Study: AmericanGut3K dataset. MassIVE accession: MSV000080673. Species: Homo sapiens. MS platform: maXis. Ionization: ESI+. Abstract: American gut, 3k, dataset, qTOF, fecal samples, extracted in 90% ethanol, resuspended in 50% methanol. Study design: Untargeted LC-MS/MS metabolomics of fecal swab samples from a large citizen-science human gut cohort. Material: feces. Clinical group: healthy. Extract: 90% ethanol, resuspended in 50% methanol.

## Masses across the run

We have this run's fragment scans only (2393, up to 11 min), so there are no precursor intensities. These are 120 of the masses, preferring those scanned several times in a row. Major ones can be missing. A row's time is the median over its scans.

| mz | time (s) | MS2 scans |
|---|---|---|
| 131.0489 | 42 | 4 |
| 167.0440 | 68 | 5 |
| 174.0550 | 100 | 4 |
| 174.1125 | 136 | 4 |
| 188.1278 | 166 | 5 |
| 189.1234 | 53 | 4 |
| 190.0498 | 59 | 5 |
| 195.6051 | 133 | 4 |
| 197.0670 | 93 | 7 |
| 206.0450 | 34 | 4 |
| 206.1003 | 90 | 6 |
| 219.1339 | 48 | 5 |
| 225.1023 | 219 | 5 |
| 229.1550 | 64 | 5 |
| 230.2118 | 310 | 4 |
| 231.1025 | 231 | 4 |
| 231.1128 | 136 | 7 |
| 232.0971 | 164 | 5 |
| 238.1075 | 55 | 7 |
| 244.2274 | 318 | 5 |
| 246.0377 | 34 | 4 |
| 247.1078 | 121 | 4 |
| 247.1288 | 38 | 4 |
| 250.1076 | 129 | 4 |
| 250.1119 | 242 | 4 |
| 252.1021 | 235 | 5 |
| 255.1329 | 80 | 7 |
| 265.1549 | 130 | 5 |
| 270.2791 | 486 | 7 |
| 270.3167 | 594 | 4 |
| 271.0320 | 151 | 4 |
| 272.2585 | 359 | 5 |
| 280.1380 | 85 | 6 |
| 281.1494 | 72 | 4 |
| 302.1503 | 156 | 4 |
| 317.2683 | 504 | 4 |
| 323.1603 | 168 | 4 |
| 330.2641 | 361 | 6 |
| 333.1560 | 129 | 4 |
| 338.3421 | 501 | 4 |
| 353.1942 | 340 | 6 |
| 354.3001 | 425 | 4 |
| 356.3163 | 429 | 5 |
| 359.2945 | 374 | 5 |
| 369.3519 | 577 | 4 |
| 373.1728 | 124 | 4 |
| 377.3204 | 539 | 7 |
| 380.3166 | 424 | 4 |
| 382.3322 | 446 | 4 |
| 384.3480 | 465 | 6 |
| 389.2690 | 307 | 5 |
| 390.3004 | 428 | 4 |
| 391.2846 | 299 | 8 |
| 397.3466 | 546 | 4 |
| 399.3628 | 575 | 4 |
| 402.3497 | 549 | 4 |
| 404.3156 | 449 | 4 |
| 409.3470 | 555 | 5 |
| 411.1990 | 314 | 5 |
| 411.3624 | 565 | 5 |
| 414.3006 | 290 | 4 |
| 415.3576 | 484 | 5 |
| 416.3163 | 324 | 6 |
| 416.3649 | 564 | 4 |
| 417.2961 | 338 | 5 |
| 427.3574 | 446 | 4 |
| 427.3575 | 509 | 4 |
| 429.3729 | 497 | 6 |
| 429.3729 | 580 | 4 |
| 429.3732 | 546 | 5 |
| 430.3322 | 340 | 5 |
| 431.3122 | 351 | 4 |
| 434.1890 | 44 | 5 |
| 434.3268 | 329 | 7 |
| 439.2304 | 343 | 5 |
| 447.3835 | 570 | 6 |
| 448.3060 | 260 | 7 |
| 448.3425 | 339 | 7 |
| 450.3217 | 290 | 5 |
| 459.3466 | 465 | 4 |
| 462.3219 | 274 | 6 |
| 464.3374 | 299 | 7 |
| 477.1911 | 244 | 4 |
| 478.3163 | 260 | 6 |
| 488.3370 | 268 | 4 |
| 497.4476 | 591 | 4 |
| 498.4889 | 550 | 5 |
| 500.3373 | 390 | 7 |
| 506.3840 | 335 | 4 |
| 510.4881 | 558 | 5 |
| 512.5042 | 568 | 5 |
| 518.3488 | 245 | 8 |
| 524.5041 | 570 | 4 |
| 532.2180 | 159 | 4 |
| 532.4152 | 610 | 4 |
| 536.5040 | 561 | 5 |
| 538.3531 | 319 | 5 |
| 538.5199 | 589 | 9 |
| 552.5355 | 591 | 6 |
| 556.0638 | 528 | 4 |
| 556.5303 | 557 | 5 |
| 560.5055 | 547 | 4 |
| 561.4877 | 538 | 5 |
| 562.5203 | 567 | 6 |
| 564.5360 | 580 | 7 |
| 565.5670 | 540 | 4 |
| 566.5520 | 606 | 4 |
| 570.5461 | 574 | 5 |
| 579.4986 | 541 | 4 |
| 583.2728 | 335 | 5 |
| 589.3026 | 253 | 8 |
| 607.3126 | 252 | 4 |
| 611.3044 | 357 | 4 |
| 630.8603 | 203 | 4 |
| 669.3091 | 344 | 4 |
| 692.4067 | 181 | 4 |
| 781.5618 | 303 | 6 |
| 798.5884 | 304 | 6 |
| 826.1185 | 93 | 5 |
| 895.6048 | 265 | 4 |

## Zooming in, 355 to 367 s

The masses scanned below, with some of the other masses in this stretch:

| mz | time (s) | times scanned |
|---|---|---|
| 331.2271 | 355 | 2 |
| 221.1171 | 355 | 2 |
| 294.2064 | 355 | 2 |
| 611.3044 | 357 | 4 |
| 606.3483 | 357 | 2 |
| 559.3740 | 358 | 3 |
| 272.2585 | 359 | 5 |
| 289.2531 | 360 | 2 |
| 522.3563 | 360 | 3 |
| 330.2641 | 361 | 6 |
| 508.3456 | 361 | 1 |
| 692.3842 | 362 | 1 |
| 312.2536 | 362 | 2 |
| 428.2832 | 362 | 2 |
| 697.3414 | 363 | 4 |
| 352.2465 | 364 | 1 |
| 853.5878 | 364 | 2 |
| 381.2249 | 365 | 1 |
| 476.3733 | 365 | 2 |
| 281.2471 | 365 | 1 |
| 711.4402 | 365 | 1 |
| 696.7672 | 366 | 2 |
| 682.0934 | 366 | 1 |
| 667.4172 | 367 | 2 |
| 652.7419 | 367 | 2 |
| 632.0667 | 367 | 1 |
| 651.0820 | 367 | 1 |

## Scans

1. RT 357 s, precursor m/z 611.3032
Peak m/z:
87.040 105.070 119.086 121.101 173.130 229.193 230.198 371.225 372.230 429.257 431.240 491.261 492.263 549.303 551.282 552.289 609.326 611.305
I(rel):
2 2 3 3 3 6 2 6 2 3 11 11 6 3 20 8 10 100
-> Tentative composition C29H48NaO12+. This scan alone may not settle the call.
Peaks: 611.305 precursor; 552.289 C27H45NaO10+•; 551.282 C27H44NaO10+; 549.303 C28H46NaO9+; 491.261 C25H40NaO8+; 431.240 C23H36NaO6+; 121.101 C9H13+; 119.086 C9H11+; 105.070 C8H9+

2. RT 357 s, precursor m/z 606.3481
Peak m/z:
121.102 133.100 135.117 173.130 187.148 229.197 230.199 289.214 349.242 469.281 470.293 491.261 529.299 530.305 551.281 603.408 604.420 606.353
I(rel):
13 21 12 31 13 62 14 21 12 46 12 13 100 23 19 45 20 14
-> Tentative composition C29H52NO12+. This scan alone may not settle the call.

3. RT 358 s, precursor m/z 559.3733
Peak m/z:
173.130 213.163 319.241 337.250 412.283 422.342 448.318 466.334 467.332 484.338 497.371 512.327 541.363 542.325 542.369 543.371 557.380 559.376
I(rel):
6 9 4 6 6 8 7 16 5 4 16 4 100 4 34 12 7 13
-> Tentative composition C32H51N2O6+. This scan alone may not settle the call.
Peaks: 559.376 precursor; 541.363 C32H49N2O5+; 422.342 C29H44NO+; 412.283 C26H38NO3+; 319.241 C24H31+; 213.163 C16H21+

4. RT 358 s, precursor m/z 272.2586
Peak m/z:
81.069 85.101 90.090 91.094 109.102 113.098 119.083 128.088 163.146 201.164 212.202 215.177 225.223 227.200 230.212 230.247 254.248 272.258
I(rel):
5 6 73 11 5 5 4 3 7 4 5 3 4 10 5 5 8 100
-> Ion C16H34NO2+, likely [M+H]+ of C16H33NO2; structure open.
Peaks: 272.258 precursor; 230.247 C14H32NO+; 227.200 C14H27O2+; 109.102 C8H13+; 90.090 C4H12NO+; 85.101 C6H13+; 81.069 C6H9+

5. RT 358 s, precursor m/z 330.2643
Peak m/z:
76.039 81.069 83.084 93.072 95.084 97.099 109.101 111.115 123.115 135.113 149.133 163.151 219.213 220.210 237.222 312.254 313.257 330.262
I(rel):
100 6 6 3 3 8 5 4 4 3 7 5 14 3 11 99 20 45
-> Putatively 3-hydroxyhexadecanoyl glycine (C18H35NO4, [M+H]+): CCCCCCCCCCCCCC(O)CC(=O)NCC(=O)O The spectrum does not place double bonds or branches.
Peaks: 330.262 precursor; 109.101 C8H13+; 83.084 C6H11+; 81.069 C6H9+; 76.039 C2H6NO2+

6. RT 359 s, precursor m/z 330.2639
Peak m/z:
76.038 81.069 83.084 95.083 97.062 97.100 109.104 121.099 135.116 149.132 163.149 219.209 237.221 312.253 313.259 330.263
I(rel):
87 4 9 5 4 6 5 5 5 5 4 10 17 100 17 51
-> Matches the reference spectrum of 3-hydroxyhexadecanoyl glycine. Formula C18H35NO4, ion [M+H]+, structure CCCCCCCCCCCCCC(O)CC(=O)NCC(=O)O. Chain isomers are possible.
Peaks: 330.263 precursor; 312.253 C18H34NO3+; 237.221 C16H29O+; 149.132 C11H17+; 135.116 C10H15+; 97.100 C7H13+; 81.069 C6H9+

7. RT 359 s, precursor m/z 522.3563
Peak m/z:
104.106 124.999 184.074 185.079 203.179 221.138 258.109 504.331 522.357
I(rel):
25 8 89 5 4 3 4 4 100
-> [M+H]+ of LPC 18:1, C26H52NO7P (rule-based lipid annotation). Double-bond position and branching are not determined.
Peaks: 522.357 precursor; 258.109 C8H21NO6P+; 203.179 C15H23+; 184.074 C5H15NO4P+; 124.999 C2H6O4P+; 104.106 C5H14NO+

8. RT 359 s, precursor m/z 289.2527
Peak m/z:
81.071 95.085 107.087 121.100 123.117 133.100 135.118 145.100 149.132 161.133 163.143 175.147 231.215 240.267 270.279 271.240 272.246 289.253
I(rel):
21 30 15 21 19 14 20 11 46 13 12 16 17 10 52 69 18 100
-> The ion is C20H33O+. This scan alone may not settle the call.

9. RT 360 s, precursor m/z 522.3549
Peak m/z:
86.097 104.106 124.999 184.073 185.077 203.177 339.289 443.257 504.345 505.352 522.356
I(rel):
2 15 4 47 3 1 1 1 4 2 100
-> lysophosphatidylcholine; LPC 18:1; C26H52NO7P; [M+H]+. The chain is known only by its carbons and double bonds.
Peaks: 522.356 precursor; 504.345 C26H51NO6P+; 184.073 C5H15NO4P+; 124.999 C2H6O4P+; 104.106 C5H14NO+

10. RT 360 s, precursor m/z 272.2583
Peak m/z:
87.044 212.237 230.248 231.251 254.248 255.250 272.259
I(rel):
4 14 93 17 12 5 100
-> The ion is C16H34NO2+. This scan alone may not settle the call.
Structure candidates for C16H30O2 [M+NH4]+, most likely first: Dodecyl methacrylate, C=C(C)C(=O)OCCCCCCCCCCCC 0.16; none of these 0.84
Peaks: 272.259 precursor; 254.248 C16H32NO+; 230.248 C14H32NO+; 212.237 C14H30N+; 87.044 C4H7O2+

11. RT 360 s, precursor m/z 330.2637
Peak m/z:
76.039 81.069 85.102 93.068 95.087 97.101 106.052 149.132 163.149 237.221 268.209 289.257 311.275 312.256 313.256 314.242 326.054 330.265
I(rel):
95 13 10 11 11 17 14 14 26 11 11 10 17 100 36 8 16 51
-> The ion is C18H36NO4+.

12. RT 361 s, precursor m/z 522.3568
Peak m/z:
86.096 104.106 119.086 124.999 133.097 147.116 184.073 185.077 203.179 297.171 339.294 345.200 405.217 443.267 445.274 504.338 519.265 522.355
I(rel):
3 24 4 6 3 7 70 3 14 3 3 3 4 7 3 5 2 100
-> Lipid: LPC 18:1 (C26H52NO7P, [M+H]+). Double-bond position and branching are not determined.
Peaks: 522.355 precursor; 203.179 C15H23+; 184.073 C5H15NO4P+; 147.116 C11H15+; 124.999 C2H6O4P+; 119.086 C9H11+

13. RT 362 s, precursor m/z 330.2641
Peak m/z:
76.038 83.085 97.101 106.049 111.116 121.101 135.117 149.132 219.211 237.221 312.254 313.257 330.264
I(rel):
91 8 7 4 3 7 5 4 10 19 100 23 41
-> Neutral formula C18H35NO4 ([M+H]+); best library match 3-hydroxyhexadecanoyl glycine, SMILES CCCCCCCCCCCCCC(O)CC(=O)NCC(=O)O. Chain isomers are possible.
Peaks: 330.264 precursor; 312.254 C18H34NO3+; 237.221 C16H29O+; 219.211 C16H27+; 149.132 C11H17+; 135.117 C10H15+; 121.101 C9H13+; 111.116 C8H15+; 97.101 C7H13+; 83.085 C6H11+; 76.038 C2H6NO2+

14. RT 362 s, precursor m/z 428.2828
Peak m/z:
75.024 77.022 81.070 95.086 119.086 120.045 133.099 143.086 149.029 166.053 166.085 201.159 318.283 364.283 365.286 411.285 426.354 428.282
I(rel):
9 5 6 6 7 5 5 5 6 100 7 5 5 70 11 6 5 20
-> Ion C23H42NO4S+, likely [M+H]+ of C23H41NO4S; structure open.
Peaks: 428.282 precursor; 364.283 C22H38NO3+; 166.085 C9H12NO2+; 166.053 C5H12NO3S+; 120.045 C7H6NO+; 119.086 C9H11+; 81.070 C6H9+

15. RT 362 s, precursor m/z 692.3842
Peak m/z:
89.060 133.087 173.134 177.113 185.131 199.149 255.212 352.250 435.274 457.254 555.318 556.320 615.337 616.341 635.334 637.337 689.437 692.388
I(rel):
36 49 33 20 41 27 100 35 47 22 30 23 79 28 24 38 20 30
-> Tentative composition C33H58NO14+. This scan alone may not settle the call.

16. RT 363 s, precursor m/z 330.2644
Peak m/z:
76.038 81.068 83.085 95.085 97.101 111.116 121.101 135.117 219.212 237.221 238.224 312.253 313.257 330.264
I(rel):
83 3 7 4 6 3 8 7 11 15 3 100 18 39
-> Level 2: 3-hydroxyhexadecanoyl glycine | C18H35NO4 | [M+H]+ | CCCCCCCCCCCCCC(O)CC(=O)NCC(=O)O The spectrum does not place double bonds or branches.
Peaks: 330.264 precursor; 312.253 C18H34NO3+; 237.221 C16H29O+; 135.117 C10H15+; 121.101 C9H13+; 111.116 C8H15+; 97.101 C7H13+; 95.085 C7H11+; 83.085 C6H11+; 76.038 C2H6NO2+

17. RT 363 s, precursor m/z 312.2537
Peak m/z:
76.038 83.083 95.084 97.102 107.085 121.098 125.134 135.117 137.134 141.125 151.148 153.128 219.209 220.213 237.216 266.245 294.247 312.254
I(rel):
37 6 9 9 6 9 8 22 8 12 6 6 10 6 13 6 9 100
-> Appears at about the same time as scan 5, and the two masses fit one molecule, C18H35NO4, as [M+H]+ there and [M+H-H2O]+ here. The ion is then C18H34NO3+.

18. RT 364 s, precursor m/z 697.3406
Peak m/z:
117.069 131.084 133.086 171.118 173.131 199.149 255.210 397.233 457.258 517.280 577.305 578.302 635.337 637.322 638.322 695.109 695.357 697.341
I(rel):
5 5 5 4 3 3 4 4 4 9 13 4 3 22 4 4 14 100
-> Tentative composition C33H54NaO14+. This scan alone may not settle the call.

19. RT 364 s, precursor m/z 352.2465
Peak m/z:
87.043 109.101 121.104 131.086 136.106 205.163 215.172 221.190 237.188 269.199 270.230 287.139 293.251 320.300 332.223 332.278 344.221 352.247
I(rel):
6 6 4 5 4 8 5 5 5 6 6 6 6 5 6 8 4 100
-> Comes out with scan 5, and together they fit one molecule, C18H35NO4, as [M+H]+ there and [M+Na]+ here. That would make the ion C18H35NNaO4+.

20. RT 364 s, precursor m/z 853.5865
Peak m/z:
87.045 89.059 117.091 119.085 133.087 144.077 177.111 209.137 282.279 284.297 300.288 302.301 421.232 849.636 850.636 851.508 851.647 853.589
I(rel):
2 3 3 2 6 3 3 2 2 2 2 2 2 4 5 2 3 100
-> Tentative composition C42H86NaO15+. Another ion of the same compound would help confirm this.

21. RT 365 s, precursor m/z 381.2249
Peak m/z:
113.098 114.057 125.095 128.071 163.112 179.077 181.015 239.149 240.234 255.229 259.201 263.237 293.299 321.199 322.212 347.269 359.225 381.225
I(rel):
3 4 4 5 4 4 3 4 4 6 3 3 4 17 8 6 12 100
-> Tentative composition C19H34NaO6+. This scan alone may not settle the call.

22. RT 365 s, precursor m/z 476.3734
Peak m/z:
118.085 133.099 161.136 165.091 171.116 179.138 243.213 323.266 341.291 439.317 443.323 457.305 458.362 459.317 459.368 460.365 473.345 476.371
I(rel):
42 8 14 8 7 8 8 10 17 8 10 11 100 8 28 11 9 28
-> The ion is C29H50NO4+. Class: Steroids and steroid derivatives.
Peaks: 476.371 precursor; 458.362 C29H48NO3+; 171.116 C13H15+; 165.091 C10H13O2+; 118.085 C5H12NO2+

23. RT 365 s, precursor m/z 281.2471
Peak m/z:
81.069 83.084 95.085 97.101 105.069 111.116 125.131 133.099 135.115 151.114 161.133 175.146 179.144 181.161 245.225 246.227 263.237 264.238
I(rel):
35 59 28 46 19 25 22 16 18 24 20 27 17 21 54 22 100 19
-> The ion is C18H33O2+. This scan alone may not settle the call.

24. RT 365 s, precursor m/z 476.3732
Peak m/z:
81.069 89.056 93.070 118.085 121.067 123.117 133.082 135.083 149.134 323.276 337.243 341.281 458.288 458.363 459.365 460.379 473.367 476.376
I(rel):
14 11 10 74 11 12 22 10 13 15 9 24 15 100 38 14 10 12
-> The ion is C29H50NO4+.
Peaks: 476.376 precursor; 458.363 C29H48NO3+; 123.117 C9H15+; 118.085 C5H12NO2+; 93.070 C7H9+; 81.069 C6H9+

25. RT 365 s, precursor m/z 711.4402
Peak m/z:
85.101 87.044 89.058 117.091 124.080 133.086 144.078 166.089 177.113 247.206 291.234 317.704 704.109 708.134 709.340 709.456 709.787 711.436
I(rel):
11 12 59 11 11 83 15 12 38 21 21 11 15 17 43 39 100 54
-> By mass alone: 133.086 C6H13O3+, 87.044 C4H7O2+, 85.101 C6H13+. No formula scored well. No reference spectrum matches.

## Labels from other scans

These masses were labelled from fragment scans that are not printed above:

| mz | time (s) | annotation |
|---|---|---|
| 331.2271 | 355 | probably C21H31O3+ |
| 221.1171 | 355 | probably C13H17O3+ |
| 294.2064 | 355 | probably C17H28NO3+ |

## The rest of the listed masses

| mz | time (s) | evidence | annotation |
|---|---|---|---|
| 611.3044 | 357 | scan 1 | tentatively C29H48NaO12+ |
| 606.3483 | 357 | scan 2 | tentatively C29H52NO12+ |
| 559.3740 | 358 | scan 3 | tentatively C32H51N2O6+ |
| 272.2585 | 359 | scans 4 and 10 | probably C16H33NO2 [M+H]+ |
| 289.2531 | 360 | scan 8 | probably C20H33O+ |
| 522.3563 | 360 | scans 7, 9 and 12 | LPC 18:1, C26H52NO7P [M+H]+ |
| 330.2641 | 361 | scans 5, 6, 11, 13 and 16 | putatively 3-hydroxyhexadecanoyl glycine or an isomer, C18H35NO4 [M+H]+ |
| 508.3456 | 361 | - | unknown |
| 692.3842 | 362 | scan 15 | tentatively C33H58NO14+ |
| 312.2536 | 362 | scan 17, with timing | probably [M+H-H2O]+ of the molecule that gives 330.2641 (putatively 3-hydroxyhexadecanoyl glycine or an isomer) |
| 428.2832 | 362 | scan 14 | probably C23H41NO4S [M+H]+ |
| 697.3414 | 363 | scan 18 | tentatively C33H54NaO14+ |
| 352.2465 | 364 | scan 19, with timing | probably [M+Na]+ of the molecule that gives 330.2641 (putatively 3-hydroxyhexadecanoyl glycine or an isomer) |
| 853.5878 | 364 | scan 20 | tentatively C42H86NaO15+ |
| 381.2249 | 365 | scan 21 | tentatively C19H34NaO6+ |
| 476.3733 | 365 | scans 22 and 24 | C29H50NO4+ |
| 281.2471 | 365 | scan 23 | probably C18H33O2+ |
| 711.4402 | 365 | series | probably a PEG-type polymer or detergent, one of a series with steps of C2H4O |
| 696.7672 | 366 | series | probably a PEG-type polymer or detergent, one of a series with steps of C2H4O |
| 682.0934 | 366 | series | probably a PEG-type polymer or detergent, one of a series with steps of C2H4O |
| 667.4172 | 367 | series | probably a PEG-type polymer or detergent, one of a series with steps of C2H4O |
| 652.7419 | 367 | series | probably a PEG-type polymer or detergent, one of a series with steps of C2H4O |
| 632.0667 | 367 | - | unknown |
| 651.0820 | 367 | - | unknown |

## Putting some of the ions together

- At 361 s, 3 masses probably come from one molecule, putatively 3-hydroxyhexadecanoyl glycine or an isomer (C18H35NO4): 330.2641 [M+H]+, 352.2465 [M+Na]+ and 312.2536 [M+H-H2O]+.